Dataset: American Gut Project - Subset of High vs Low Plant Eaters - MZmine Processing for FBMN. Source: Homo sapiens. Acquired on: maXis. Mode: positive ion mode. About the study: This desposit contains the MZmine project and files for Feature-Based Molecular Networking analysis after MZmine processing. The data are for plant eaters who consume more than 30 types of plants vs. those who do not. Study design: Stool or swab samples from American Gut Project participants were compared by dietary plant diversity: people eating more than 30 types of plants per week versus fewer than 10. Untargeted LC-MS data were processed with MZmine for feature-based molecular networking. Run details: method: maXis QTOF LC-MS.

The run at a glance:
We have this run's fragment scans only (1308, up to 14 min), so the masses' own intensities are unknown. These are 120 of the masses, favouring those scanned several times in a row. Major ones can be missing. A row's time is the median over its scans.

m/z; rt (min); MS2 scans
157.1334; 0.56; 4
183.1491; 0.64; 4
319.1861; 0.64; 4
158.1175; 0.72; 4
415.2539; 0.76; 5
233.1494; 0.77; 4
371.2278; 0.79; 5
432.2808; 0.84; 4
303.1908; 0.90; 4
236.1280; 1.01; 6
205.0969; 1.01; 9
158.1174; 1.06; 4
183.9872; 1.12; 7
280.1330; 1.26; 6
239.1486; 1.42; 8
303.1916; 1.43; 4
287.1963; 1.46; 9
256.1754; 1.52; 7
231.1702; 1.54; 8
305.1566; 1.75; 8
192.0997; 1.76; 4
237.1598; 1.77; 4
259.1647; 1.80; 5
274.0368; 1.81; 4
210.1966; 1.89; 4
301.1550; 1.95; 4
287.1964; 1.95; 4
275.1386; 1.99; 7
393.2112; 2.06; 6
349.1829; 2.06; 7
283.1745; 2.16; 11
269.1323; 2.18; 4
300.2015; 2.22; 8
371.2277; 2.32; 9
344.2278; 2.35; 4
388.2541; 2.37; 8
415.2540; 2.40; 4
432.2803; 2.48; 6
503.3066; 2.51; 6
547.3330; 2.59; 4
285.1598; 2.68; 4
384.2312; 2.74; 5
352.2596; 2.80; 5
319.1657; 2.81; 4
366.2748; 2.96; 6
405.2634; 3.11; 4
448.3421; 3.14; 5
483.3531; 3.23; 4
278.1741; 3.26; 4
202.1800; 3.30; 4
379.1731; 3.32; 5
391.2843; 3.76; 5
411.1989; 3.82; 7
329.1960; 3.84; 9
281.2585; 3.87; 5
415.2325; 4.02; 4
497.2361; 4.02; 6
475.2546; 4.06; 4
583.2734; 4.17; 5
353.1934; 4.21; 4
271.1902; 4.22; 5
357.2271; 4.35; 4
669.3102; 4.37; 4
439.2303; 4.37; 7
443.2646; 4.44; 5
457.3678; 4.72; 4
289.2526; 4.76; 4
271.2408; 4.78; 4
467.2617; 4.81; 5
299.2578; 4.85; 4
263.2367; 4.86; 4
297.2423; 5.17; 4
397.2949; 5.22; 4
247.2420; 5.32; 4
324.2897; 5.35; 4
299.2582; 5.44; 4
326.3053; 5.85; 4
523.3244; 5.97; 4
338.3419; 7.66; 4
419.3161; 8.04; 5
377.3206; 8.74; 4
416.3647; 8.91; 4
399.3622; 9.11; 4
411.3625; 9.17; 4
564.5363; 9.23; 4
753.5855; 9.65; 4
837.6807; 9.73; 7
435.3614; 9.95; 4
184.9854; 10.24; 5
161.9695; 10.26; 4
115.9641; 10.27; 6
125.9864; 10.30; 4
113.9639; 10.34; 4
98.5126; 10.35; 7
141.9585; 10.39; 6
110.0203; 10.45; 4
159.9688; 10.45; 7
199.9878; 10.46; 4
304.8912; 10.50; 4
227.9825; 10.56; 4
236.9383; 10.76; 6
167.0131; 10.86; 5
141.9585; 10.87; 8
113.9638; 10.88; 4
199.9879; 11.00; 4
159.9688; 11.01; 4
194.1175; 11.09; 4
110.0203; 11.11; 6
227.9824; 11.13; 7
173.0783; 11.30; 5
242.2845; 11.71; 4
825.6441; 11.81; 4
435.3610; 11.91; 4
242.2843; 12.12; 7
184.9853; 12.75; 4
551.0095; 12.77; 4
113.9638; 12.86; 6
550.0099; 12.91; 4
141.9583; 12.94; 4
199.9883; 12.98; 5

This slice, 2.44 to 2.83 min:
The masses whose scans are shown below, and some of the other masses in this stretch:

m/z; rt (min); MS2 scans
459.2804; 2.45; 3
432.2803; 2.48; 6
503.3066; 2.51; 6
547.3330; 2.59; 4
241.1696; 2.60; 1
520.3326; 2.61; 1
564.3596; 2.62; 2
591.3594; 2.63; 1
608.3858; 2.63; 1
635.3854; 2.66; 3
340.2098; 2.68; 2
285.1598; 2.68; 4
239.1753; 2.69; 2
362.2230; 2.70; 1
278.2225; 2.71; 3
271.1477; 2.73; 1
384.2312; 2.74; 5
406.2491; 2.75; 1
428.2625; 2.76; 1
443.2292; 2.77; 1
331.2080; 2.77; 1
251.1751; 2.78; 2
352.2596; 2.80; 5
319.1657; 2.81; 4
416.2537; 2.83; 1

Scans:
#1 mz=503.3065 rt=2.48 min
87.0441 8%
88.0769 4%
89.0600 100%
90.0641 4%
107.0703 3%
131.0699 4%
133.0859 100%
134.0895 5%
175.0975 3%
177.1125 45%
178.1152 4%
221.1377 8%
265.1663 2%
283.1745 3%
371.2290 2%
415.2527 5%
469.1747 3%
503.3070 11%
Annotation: C22H46O12, seen as [M+H]+. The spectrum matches undecaethylene glycol, OCCOCCOCCOCCOCCOCCOCCOCCOCCOCCOCCO (MSI level 2).
Fragment ions:
  503.3070: C22H47O12+ (precursor)
  283.1745: C12H27O7+ from *OCCOCCOCCOCCOCCOCCO
  221.1377: C10H21O5+ from *CCOCCOCCOCCOCCO
  177.1125: C8H17O4+ from *CCOCCOCCOCCO
  175.0975: C8H15O4+
  133.0859: C6H13O3+ from *CCOCCOCCO
  131.0699: C6H11O3+
  107.0703: C4H11O3+ from *OCCOCCO
  89.0600: C4H9O2+ from *CCOCCO
  87.0441: C4H7O2+

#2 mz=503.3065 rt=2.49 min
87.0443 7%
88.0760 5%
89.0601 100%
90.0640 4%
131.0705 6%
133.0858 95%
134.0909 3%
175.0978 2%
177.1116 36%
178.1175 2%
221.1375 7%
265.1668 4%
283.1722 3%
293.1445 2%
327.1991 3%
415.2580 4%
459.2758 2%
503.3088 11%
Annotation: C22H46O12, seen as [M+H]+. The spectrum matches undecaethylene glycol, OCCOCCOCCOCCOCCOCCOCCOCCOCCOCCOCCO (MSI level 2).
Fragment ions:
  503.3088: C22H47O12+ (precursor)
  221.1375: C10H21O5+ from *CCOCCOCCOCCOCCO
  177.1116: C8H17O4+ from *CCOCCOCCOCCO
  133.0858: C6H13O3+ from *CCOCCOCCO
  131.0705: C6H11O3+
  89.0601: C4H9O2+ from *CCOCCO
  87.0443: C4H7O2+

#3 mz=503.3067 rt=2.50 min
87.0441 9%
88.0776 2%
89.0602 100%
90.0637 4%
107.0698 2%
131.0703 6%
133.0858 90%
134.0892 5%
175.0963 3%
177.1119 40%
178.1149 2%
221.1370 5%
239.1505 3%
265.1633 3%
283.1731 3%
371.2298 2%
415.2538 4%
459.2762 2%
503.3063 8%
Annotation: Neutral formula C22H46O12 ([M+H]+); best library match undecaethylene glycol, SMILES OCCOCCOCCOCCOCCOCCOCCOCCOCCOCCOCCO. Belongs to Organooxygen compounds.
Fragment ions:
  503.3063: C22H47O12+ (precursor)
  177.1119: C8H17O4+ from *CCOCCOCCOCCO
  175.0963: C8H15O4+
  133.0858: C6H13O3+ from *CCOCCOCCO
  131.0703: C6H11O3+
  107.0698: C4H11O3+ from *OCCOCCO
  89.0602: C4H9O2+ from *CCOCCO
  87.0441: C4H7O2+

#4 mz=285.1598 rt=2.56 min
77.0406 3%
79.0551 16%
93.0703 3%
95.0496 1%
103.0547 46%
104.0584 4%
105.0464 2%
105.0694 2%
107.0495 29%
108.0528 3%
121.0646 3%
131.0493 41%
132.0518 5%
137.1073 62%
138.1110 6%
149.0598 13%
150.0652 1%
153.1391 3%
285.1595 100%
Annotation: The ion is C17H21N2O2+.
Fragment ions:
  285.1595: C17H21N2O2+ (precursor)
  153.1391: C9H17N2+
  149.0598: C9H9O2+
  137.1073: C8H13N2+
  131.0493: C9H7O+
  121.0646: C8H9O+
  107.0495: C7H7O+
  103.0547: C8H7+
  93.0703: C7H9+
  79.0551: C6H7+

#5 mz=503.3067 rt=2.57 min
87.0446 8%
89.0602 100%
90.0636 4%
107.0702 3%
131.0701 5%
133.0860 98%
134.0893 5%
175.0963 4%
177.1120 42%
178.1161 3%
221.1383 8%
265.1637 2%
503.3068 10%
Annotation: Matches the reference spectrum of undecaethylene glycol. Formula C22H46O12, ion [M+H]+, structure OCCOCCOCCOCCOCCOCCOCCOCCOCCOCCOCCO.
Fragment ions:
  503.3068: C22H47O12+ (precursor)
  265.1637: C12H25O6+ from *CCOCCOCCOCCOCCOCCO
  221.1383: C10H21O5+ from *CCOCCOCCOCCOCCO
  177.1120: C8H17O4+ from *CCOCCOCCOCCO
  175.0963: C8H15O4+
  133.0860: C6H13O3+ from *CCOCCOCCO
  131.0701: C6H11O3+
  107.0702: C4H11O3+ from *OCCOCCO
  89.0602: C4H9O2+ from *CCOCCO
  87.0446: C4H7O2+

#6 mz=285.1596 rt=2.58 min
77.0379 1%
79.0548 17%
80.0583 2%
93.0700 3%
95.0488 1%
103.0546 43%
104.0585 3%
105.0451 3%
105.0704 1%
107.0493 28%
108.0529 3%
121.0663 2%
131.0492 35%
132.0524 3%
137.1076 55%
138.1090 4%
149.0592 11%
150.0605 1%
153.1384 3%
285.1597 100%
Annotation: The ion is C17H21N2O2+.
Fragment ions:
  285.1597: C17H21N2O2+ (precursor)
  153.1384: C9H17N2+
  149.0592: C9H9O2+
  137.1076: C8H13N2+
  131.0492: C9H7O+
  107.0493: C7H7O+
  105.0451: C6H5N2+
  103.0546: C8H7+
  93.0700: C7H9+
  79.0548: C6H7+

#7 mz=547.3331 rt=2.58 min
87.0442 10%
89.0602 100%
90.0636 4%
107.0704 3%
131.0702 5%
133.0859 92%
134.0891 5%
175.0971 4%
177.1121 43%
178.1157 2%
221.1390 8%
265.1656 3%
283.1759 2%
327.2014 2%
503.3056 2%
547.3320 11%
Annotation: Likely dodecaethylene glycol, OCCOCCOCCOCCOCCOCCOCCOCCOCCOCCOCCOCCO (C24H50O13, [M+H]+). Likely class: Organooxygen compounds.
Chance of each structure for C24H50O13 [M+H]+:
  dodecaethylene glycol, OCCOCCOCCOCCOCCOCCOCCOCCOCCOCCOCCOCCO 0.71
  not listed 0.29
Fragment ions:
  547.3320: C24H51O13+ (precursor)
  221.1390: C10H21O5+ from *CCOCCOCCOCCOCCO
  177.1121: C8H17O4+ from *CCOCCOCCOCCO
  175.0971: C8H15O4+
  133.0859: C6H13O3+ from *CCOCCOCCO
  131.0702: C6H11O3+
  89.0602: C4H9O2+ from *CCOCCO
  87.0442: C4H7O2+

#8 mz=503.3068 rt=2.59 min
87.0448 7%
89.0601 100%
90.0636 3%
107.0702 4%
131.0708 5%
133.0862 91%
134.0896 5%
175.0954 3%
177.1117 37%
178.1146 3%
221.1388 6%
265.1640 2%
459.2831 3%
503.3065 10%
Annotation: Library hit: undecaethylene glycol; C22H46O12; [M+H]+; OCCOCCOCCOCCOCCOCCOCCOCCOCCOCCOCCO.
Fragment ions:
  503.3065: C22H47O12+ (precursor)
  265.1640: C12H25O6+ from *CCOCCOCCOCCOCCOCCO
  221.1388: C10H21O5+ from *CCOCCOCCOCCOCCO
  177.1117: C8H17O4+ from *CCOCCOCCOCCO
  133.0862: C6H13O3+ from *CCOCCOCCO
  131.0708: C6H11O3+
  107.0702: C4H11O3+ from *OCCOCCO
  89.0601: C4H9O2+ from *CCOCCO
  87.0448: C4H7O2+

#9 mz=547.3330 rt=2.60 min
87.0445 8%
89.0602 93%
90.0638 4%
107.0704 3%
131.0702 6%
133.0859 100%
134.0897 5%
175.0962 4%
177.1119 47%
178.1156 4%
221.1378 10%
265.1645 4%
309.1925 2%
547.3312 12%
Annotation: Likely dodecaethylene glycol, OCCOCCOCCOCCOCCOCCOCCOCCOCCOCCOCCOCCO (C24H50O13, [M+H]+).
Chance of each structure for C24H50O13 [M+H]+:
  dodecaethylene glycol, OCCOCCOCCOCCOCCOCCOCCOCCOCCOCCOCCOCCO 0.71
  not listed 0.29
Fragment ions:
  547.3312: C24H51O13+ (precursor)
  221.1378: C10H21O5+ from *CCOCCOCCOCCOCCO
  177.1119: C8H17O4+ from *CCOCCOCCOCCO
  175.0962: C8H15O4+
  133.0859: C6H13O3+ from *CCOCCOCCO
  131.0702: C6H11O3+
  89.0602: C4H9O2+ from *CCOCCO
  87.0445: C4H7O2+

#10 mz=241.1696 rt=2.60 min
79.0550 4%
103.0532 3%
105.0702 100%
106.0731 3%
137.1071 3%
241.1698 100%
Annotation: The ion is C16H21N2+.
Fragment ions:
  241.1698: C16H21N2+ (precursor)
  105.0702: C8H9+

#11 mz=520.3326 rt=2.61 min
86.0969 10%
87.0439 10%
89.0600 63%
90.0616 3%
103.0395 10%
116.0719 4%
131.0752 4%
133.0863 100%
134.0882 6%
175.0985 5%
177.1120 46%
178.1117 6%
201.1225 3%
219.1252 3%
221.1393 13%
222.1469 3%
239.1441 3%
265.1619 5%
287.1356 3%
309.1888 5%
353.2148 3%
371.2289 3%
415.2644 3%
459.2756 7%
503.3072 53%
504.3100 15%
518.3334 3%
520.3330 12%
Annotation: The ion is C22H50NO12+. Likely class: Organooxygen compounds.
Fragment ions:
  520.3330: C22H50NO12+ (precursor)
  503.3072: C22H47O12+ loss of NH3
  221.1393: C10H21O5+
  177.1120: C8H17O4+
  133.0863: C6H13O3+
  103.0395: C4H7O3+
  89.0600: C4H9O2+
  87.0439: C4H7O2+

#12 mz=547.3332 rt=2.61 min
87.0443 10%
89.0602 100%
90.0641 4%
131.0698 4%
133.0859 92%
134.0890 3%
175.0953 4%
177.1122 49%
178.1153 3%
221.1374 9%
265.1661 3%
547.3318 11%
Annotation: Likely dodecaethylene glycol, OCCOCCOCCOCCOCCOCCOCCOCCOCCOCCOCCOCCO (C24H50O13, [M+H]+). Likely class: Organooxygen compounds.
Chance of each structure for C24H50O13 [M+H]+:
  dodecaethylene glycol, OCCOCCOCCOCCOCCOCCOCCOCCOCCOCCOCCOCCO 0.71
  not listed 0.29
Fragment ions:
  547.3318: C24H51O13+ (precursor)
  177.1122: C8H17O4+ from *CCOCCOCCOCCO
  133.0859: C6H13O3+ from *CCOCCOCCO
  131.0698: C6H11O3+
  89.0602: C4H9O2+ from *CCOCCO
  87.0443: C4H7O2+

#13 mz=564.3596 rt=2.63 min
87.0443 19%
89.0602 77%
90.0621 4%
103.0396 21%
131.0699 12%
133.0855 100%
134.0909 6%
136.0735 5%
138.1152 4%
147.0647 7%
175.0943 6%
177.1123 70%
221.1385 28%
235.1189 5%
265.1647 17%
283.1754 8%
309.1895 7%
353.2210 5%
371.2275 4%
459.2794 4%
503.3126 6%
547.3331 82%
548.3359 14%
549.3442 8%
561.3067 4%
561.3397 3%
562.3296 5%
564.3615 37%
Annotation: Comes out with scan 7, and the two masses fit one molecule, C24H50O13, as [M+H]+ there and [M+NH4]+ here. Level 3: C24H50O13 | [M+NH4]+ | dodecaethylene glycol or isomer | O(CCO)CCOCCOCCOCCOCCOCCOCCOCCOCCOCCOCCO.
Fragment ions:
  564.3615: C24H54NO13+ (precursor)
  547.3331: C24H51O13+ loss of NH3
  309.1895: C14H29O7+
  265.1647: C12H25O6+
  221.1385: C10H21O5+
  177.1123: C8H17O4+
  133.0855: C6H13O3+
  131.0699: C6H11O3+
  89.0602: C4H9O2+
  87.0443: C4H7O2+

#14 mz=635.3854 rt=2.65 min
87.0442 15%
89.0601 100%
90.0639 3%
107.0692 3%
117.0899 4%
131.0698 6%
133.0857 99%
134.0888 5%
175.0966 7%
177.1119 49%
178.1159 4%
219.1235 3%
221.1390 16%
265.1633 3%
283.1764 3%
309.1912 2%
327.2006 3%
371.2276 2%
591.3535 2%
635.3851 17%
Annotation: Likely HO-PEG14-OH, OCCOCCOCCOCCOCCOCCOCCOCCOCCOCCOCCOCCOCCOCCO (C28H58O15, [M+H]+).
Chance of each structure for C28H58O15 [M+H]+:
  HO-PEG14-OH, OCCOCCOCCOCCOCCOCCOCCOCCOCCOCCOCCOCCOCCOCCO 0.81
  not listed 0.19
Fragment ions:
  635.3851: C28H59O15+ (precursor)
  221.1390: C10H21O5+ from *CCOCCOCCOCCOCCO
  177.1119: C8H17O4+ from *CCOCCOCCOCCO
  175.0966: C8H15O4+
  133.0857: C6H13O3+ from *CCOCCOCCO
  131.0698: C6H11O3+
  89.0601: C4H9O2+ from *CCOCCO
  87.0442: C4H7O2+

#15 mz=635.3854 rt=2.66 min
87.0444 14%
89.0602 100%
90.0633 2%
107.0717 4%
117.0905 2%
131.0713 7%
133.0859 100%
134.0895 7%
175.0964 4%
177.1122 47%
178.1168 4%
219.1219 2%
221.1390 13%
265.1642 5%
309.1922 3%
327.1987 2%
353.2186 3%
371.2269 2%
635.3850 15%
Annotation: Likely HO-PEG14-OH, OCCOCCOCCOCCOCCOCCOCCOCCOCCOCCOCCOCCOCCOCCO (C28H58O15, [M+H]+). Likely class: Organooxygen compounds.
Chance of each structure for C28H58O15 [M+H]+:
  HO-PEG14-OH, OCCOCCOCCOCCOCCOCCOCCOCCOCCOCCOCCOCCOCCOCCO 0.81
  not listed 0.19
Fragment ions:
  635.3850: C28H59O15+ (precursor)
  265.1642: C12H25O6+ from *CCOCCOCCOCCOCCOCCO
  221.1390: C10H21O5+ from *CCOCCOCCOCCOCCO
  177.1122: C8H17O4+ from *CCOCCOCCOCCO
  175.0964: C8H15O4+
  133.0859: C6H13O3+ from *CCOCCOCCO
  131.0713: C6H11O3+
  89.0602: C4H9O2+ from *CCOCCO
  87.0444: C4H7O2+

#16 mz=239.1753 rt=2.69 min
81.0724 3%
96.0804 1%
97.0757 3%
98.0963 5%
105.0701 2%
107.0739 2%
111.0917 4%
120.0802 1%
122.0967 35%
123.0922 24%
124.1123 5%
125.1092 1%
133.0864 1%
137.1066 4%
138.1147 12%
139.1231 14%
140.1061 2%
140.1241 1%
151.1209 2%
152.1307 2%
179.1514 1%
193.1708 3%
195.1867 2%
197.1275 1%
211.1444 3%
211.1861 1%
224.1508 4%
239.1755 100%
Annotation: Likely formula C13H22N2O2 ([M+H]+, ion C13H23N2O2+). Likely class: Carboxylic acids and derivatives.
Fragment ions:
  239.1755: C13H23N2O2+ (precursor)
  211.1444: C11H19N2O2+ loss of C2H4
  193.1708: C12H21N2+ loss of CH2O2
  139.1231: C8H15N2+
  137.1066: C8H13N2+
  124.1123: C8H14N+
  123.0922: C7H11N2+
  122.0967: C8H12N+
  111.0917: C6H11N2+
  105.0701: C8H9+
  98.0963: C6H12N+
  97.0757: C5H9N2+

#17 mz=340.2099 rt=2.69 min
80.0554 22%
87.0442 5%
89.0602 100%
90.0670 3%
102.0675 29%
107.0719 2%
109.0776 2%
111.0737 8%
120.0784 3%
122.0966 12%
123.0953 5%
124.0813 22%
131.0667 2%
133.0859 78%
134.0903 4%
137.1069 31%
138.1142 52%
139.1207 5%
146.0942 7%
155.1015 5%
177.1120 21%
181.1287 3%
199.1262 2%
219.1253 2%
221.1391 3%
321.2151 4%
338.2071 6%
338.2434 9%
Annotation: Small ions: 137.1069 C8H13N2+, 133.0859 C6H13O3+, 122.0966 C8H12N+, 89.0602 C4H9O2+. Possible markers: 133.0859 (polyethylene glycol unit), 89.0602 (polyethylene glycol unit).

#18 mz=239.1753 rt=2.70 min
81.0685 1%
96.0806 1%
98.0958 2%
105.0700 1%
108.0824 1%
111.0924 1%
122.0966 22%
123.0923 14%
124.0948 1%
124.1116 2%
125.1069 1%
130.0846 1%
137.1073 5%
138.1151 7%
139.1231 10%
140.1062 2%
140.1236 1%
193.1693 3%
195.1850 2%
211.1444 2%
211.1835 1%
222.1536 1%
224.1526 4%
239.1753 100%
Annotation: Likely formula C13H22N2O2 ([M+H]+, ion C13H23N2O2+). Likely class: Carboxylic acids and derivatives.
Fragment ions:
  239.1753: C13H23N2O2+ (precursor)
  224.1526: C12H20N2O2+•
  211.1444: C11H19N2O2+ loss of C2H4
  195.1850: C12H23N2+ loss of CO2
  193.1693: C12H21N2+ loss of CH2O2
  140.1062: C8H14NO+ loss of C5H9NO
  139.1231: C8H15N2+
  137.1073: C8H13N2+
  125.1069: C7H13N2+
  124.1116: C8H14N+
  123.0923: C7H11N2+
  122.0966: C8H12N+
  111.0924: C6H11N2+
  98.0958: C6H12N+

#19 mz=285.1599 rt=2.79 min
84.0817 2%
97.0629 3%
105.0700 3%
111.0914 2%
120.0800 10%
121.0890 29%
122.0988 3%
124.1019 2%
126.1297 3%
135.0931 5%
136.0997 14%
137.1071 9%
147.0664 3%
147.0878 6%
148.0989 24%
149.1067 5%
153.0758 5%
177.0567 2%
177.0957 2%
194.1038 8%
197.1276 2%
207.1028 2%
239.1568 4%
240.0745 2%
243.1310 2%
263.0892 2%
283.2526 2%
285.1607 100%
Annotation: Likely formula C17H20N2O2 ([M+H]+, ion C17H21N2O2+).
Chance of each structure for C17H20N2O2 [M+H]+:
  tropicamide, CCN(Cc1ccncc1)C(=O)C(CO)c1ccccc1 0.26
  2-[3-(dimethylamino)anilino]-3-phenylpropanoic acid, CN(C)c1cccc(NC(Cc2ccccc2)C(=O)O)c1 0.05
  not listed 0.69
Fragment ions:
  285.1607: C17H21N2O2+ (precursor)
  197.1276: C10H17N2O2+ loss of C7H4
  149.1067: C9H13N2+
  148.0989: C9H12N2+•
  137.1071: C8H13N2+
  136.0997: C8H12N2+•
  121.0890: C8H11N+•
  120.0800: C8H10N+
  111.0914: C6H11N2+
  105.0700: C8H9+
  84.0817: C5H10N+

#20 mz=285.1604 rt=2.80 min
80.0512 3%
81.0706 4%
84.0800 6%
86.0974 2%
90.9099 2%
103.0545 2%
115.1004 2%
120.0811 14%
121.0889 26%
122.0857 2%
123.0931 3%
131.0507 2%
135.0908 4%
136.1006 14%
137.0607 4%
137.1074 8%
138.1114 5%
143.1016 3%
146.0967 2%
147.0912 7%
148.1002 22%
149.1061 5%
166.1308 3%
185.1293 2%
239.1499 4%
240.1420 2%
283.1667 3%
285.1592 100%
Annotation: Tentatively tropicamide, CCN(Cc1ccncc1)C(=O)C(CO)c1ccccc1 (C17H20N2O2, [M+H]+). Likely class: Benzene and substituted derivatives.
Chance of each structure for C17H20N2O2 [M+H]+:
  tropicamide, CCN(Cc1ccncc1)C(=O)C(CO)c1ccccc1 0.58
  2-[3-(dimethylamino)anilino]-3-phenylpropanoic acid, CN(C)c1cccc(NC(Cc2ccccc2)C(=O)O)c1 0.04
  not listed 0.38
Fragment ions:
  285.1592: C17H21N2O2+ (precursor)
  185.1293: C9H17N2O2+
  148.1002: C9H12N2+•
  147.0912: C9H11N2+
  146.0967: C10H12N+
  137.1074: C8H13N2+
  137.0607: C8H9O2+
  136.1006: C8H12N2+•
  121.0889: C8H11N+•
  120.0811: C8H10N+
  103.0545: C8H7+
  86.0974: C5H12N+
  84.0800: C5H10N+
  81.0706: C6H9+

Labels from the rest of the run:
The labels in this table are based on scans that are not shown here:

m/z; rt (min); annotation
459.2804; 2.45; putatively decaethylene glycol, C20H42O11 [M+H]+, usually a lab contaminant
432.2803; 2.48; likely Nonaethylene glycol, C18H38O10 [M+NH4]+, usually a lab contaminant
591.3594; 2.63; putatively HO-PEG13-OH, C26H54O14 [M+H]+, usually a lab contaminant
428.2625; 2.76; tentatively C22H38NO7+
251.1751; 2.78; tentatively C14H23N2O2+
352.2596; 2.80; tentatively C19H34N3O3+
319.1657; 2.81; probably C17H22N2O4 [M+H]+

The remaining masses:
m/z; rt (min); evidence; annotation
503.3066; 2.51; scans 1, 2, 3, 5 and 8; putatively undecaethylene glycol, C22H46O12 [M+H]+, usually a lab contaminant
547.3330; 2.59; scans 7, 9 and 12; likely dodecaethylene glycol, C24H50O13 [M+H]+, usually a lab contaminant
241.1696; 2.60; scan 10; C16H21N2+
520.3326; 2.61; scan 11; C22H50NO12+
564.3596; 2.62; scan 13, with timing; probably [M+NH4]+ of the molecule that gives 547.3330 (likely dodecaethylene glycol), usually a lab contaminant
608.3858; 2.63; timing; probably [M+NH4]+ of the molecule that gives 591.3594 (putatively HO-PEG13-OH), usually a lab contaminant
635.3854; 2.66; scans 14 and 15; likely HO-PEG14-OH, C28H58O15 [M+H]+, usually a lab contaminant
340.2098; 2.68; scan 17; not assigned
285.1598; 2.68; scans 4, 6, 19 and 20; tentatively tropicamide, C17H20N2O2 [M+H]+
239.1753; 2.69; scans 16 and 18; probably C13H22N2O2 [M+H]+
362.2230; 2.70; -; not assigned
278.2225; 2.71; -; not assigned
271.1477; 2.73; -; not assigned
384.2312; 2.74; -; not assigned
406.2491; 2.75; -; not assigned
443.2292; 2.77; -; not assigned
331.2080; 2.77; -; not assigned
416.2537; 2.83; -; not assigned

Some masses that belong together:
- At 2.59 min, 2 masses probably come from one molecule, likely dodecaethylene glycol (C24H50O13), usually a lab contaminant: 547.3330 [M+H]+ and 564.3596 [M+NH4]+.
- At 2.63 min, 2 masses probably come from one molecule, putatively HO-PEG13-OH (C26H54O14), usually a lab contaminant: 591.3594 [M+H]+ and 608.3858 [M+NH4]+.